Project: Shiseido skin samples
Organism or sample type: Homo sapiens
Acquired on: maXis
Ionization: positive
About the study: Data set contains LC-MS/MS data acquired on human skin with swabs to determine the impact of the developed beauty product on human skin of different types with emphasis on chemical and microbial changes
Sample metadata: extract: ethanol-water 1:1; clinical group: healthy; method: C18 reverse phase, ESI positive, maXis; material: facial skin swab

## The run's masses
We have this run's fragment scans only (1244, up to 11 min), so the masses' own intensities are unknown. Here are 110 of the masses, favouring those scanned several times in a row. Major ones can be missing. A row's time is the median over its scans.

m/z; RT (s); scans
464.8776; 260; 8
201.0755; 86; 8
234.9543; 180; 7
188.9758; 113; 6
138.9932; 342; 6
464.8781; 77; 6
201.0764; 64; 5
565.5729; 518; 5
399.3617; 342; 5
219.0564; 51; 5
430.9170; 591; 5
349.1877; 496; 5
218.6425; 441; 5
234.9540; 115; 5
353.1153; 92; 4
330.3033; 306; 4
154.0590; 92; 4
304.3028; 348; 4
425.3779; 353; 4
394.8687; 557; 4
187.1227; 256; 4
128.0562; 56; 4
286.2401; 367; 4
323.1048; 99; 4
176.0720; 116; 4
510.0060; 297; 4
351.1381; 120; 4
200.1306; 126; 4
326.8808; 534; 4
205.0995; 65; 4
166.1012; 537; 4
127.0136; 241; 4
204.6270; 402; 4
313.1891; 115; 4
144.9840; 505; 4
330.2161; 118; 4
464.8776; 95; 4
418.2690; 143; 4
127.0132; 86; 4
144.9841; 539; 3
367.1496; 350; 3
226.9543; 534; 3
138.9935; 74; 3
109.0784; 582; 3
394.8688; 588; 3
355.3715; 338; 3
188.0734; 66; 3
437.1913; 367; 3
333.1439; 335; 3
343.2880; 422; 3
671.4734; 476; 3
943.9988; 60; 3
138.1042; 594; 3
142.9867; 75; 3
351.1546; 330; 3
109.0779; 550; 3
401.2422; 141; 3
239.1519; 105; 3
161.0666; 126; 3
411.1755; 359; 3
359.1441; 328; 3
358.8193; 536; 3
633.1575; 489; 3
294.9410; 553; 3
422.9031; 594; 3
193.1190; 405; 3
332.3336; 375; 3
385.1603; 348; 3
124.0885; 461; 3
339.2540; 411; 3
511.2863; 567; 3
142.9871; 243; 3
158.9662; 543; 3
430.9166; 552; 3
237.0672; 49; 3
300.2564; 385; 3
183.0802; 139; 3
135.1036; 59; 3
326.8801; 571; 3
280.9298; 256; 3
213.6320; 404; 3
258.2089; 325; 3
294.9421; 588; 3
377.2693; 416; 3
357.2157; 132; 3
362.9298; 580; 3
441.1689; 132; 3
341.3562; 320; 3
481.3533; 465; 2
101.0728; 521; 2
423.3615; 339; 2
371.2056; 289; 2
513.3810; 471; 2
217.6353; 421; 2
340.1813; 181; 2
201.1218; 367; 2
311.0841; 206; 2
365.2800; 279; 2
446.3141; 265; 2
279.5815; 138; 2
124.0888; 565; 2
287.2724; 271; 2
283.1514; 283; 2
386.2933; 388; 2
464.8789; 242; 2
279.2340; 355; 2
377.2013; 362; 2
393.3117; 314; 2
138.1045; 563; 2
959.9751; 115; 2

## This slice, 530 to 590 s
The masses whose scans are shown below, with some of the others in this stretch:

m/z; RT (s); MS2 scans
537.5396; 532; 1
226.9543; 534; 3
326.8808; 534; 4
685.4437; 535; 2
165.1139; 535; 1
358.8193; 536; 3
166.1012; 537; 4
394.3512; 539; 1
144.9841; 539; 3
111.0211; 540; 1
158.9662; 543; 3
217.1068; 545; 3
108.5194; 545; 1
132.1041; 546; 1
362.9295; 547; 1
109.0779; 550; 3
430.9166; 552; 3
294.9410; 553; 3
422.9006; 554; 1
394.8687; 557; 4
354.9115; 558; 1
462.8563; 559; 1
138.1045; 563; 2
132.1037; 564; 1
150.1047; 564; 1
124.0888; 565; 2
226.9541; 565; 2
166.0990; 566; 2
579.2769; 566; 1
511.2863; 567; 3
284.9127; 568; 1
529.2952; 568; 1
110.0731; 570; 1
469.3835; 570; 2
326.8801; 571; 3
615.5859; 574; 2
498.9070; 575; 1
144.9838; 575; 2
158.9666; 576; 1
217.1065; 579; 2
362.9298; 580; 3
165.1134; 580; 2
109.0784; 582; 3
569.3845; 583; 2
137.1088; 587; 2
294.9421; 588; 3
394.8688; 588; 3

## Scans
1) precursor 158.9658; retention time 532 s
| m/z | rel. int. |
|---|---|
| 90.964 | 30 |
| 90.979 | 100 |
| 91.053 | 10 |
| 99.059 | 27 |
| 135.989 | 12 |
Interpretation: Reads as salt cluster ion. A better scan would help confirm this. (p = 0.95)

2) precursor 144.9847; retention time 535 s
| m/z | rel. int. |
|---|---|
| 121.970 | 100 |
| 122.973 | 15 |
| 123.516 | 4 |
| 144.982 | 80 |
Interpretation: Ion formula probably C5H2N2NaS+. A better scan would help confirm this. Much of the strong signal is not assigned to this ion.

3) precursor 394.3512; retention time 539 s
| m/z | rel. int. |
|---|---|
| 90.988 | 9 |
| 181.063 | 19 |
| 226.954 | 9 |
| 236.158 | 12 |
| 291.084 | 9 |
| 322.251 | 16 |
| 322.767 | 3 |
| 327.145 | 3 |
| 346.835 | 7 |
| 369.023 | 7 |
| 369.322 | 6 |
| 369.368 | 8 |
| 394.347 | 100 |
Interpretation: Ion formula probably C28H44N+. A better scan would help confirm this.

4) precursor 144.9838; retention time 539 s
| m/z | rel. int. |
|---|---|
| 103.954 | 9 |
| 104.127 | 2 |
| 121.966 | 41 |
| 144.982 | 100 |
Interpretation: Ion formula probably C5H2N2NaS+.

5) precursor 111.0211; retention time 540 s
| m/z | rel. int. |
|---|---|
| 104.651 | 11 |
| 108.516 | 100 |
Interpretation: Ion formula probably C2H8O3P+. A better scan would help confirm this.

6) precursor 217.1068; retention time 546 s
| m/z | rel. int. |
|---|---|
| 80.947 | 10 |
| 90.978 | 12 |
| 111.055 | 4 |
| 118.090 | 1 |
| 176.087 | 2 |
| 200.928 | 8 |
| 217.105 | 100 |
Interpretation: Reads as inorganic or metal-containing ion. A better scan would help confirm this. (p = 0.73)

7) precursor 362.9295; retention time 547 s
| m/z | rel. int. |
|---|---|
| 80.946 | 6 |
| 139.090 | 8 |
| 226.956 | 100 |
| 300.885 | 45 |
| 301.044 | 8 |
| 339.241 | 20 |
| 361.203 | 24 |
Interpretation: Reads as salt cluster ion. A better scan would help confirm this. (p = 0.72)

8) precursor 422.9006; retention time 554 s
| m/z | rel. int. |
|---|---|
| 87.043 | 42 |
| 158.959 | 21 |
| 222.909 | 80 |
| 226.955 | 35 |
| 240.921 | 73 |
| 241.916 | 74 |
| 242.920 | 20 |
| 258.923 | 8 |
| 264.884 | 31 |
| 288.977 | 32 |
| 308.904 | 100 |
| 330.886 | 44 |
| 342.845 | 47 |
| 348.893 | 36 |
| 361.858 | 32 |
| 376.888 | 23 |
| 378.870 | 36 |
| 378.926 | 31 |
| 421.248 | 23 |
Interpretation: Reads as inorganic or metal-containing ion. A better scan would help confirm this. (p = 0.72)

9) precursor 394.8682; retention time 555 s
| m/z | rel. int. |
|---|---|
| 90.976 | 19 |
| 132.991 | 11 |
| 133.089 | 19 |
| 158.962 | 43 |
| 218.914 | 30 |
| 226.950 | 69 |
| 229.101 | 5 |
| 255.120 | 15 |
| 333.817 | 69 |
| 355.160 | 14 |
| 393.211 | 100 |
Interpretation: Reads as inorganic or metal-containing ion. (p = 0.80)

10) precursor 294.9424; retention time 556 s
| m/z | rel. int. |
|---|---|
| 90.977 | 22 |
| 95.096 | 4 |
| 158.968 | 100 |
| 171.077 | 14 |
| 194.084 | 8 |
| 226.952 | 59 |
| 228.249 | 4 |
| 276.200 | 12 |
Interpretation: Reads as salt cluster ion. (p = 0.97)

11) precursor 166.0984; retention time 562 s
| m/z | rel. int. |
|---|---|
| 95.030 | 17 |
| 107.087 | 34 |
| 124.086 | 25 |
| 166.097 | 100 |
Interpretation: Composition C8H12N3O+; not identified further. A better scan would help confirm this.

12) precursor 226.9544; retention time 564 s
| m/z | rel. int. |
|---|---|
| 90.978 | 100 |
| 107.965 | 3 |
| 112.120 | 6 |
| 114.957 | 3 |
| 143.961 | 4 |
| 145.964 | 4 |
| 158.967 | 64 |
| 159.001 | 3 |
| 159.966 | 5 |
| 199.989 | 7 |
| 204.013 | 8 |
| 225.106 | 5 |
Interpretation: Reads as salt cluster ion. (p = 0.80)

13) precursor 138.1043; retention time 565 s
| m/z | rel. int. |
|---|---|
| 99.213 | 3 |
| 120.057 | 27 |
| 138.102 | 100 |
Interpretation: Ion formula probably C7H12N3+. A better scan would help confirm this.

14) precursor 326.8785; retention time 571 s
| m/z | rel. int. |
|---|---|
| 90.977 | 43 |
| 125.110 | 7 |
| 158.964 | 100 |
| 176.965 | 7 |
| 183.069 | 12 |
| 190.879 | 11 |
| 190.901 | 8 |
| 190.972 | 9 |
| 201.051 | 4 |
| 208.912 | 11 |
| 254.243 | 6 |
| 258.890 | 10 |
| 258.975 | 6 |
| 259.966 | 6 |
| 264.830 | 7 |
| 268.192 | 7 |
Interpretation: Reads as inorganic or metal-containing ion. A better scan would help confirm this. (p = 0.71)

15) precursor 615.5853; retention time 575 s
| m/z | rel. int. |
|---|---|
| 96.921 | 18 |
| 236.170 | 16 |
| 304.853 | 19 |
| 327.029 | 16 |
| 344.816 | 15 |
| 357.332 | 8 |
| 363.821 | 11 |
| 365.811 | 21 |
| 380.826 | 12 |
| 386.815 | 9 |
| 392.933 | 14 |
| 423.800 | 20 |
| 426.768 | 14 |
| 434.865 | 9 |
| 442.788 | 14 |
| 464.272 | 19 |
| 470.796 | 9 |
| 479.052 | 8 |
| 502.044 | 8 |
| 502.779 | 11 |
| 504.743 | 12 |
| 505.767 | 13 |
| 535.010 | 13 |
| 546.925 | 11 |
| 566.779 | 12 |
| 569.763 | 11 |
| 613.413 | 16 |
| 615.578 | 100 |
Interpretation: Ion formula probably C38H76N2NaO2+. Another ion of the same compound would help confirm this. Much of the strong signal is not assigned to this ion.

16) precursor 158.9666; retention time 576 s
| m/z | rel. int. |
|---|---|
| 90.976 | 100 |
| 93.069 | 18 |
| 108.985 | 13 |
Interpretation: Reads as salt cluster ion. A better scan would help confirm this. (p = 0.93)

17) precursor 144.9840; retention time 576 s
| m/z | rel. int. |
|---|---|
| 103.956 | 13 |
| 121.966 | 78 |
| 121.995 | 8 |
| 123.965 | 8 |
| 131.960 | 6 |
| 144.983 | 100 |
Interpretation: Ion formula probably C5H2N2NaS+. A better scan would help confirm this.

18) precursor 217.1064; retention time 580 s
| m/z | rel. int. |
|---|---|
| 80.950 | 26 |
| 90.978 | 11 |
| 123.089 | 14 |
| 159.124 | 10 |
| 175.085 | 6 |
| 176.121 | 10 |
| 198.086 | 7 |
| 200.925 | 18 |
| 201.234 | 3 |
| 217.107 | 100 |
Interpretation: Reads as inorganic or metal-containing ion. A better scan would help confirm this. (p = 0.76)

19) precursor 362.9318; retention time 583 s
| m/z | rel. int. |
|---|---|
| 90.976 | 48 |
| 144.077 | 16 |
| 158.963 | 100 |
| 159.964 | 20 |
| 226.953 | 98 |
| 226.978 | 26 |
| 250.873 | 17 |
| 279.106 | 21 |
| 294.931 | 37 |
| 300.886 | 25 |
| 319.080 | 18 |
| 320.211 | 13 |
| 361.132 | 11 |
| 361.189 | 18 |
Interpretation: Reads as inorganic or metal-containing ion. A better scan would help confirm this. (p = 0.74)

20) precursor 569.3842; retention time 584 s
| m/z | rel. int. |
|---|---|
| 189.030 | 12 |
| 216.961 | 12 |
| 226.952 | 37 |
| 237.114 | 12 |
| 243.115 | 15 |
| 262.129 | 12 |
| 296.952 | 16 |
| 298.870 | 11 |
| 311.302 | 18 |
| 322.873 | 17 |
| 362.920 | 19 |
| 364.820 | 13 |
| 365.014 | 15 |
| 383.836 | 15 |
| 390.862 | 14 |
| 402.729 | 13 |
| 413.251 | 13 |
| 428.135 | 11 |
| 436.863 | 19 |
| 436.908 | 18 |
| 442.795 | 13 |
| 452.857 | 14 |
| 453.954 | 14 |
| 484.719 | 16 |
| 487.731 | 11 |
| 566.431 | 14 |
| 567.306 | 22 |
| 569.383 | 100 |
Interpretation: Composition C33H54NaO6+; not identified further. Another ion of the same compound would help confirm this. Much of the strong signal is not assigned to this ion.

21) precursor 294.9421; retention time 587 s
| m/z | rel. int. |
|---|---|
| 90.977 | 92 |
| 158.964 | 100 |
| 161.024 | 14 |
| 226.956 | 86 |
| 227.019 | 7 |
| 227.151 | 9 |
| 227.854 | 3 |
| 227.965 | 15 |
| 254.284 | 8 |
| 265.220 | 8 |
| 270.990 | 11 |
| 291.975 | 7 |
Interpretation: Reads as salt cluster ion. (p = 0.80)

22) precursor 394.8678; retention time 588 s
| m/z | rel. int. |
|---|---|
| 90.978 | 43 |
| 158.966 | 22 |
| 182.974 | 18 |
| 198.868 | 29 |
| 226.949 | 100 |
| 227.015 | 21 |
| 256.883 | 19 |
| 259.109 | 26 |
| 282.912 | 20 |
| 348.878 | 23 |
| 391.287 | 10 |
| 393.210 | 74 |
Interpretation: Reads as inorganic or metal-containing ion. (p = 0.80)

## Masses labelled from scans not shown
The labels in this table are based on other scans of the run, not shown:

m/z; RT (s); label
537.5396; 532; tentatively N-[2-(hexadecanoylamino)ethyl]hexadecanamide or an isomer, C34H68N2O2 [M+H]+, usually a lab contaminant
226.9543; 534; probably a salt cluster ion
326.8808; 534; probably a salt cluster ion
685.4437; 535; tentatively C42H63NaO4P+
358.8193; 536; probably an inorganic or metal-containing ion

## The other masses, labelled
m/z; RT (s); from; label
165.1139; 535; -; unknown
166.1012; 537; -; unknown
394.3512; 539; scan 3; tentatively C28H44N+
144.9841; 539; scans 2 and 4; tentatively C5H2N2NaS+ (the spectrum may be mixed)
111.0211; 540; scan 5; tentatively C2H8O3P+
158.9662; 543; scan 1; probably a salt cluster ion
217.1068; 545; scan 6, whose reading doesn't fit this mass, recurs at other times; unknown (perhaps background, or a peak's tail)
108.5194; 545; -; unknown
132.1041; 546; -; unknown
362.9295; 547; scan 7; probably a salt cluster ion
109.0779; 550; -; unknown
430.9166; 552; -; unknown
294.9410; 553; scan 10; probably a salt cluster ion
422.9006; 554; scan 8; probably an inorganic or metal-containing ion
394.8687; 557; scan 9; probably an inorganic or metal-containing ion
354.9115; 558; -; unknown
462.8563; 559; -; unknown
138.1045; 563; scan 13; tentatively C7H12N3+
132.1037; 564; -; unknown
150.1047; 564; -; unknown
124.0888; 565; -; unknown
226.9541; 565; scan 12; probably a salt cluster ion
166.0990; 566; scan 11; probably C8H12N3O+
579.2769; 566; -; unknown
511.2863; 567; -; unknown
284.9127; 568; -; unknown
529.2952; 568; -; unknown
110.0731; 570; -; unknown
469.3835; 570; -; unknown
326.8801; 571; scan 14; probably an inorganic or metal-containing ion
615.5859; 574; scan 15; tentatively C38H76N2NaO2+ (the spectrum may be mixed)
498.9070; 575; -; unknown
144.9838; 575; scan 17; tentatively C5H2N2NaS+
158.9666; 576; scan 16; probably a salt cluster ion
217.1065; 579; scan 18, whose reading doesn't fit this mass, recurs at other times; unknown (perhaps background, or a peak's tail)
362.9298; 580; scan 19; probably an inorganic or metal-containing ion
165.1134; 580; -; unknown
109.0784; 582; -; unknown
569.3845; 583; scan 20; probably C33H54NaO6+ (the spectrum may be mixed)
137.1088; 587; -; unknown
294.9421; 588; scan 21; probably a salt cluster ion
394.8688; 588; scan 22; probably an inorganic or metal-containing ion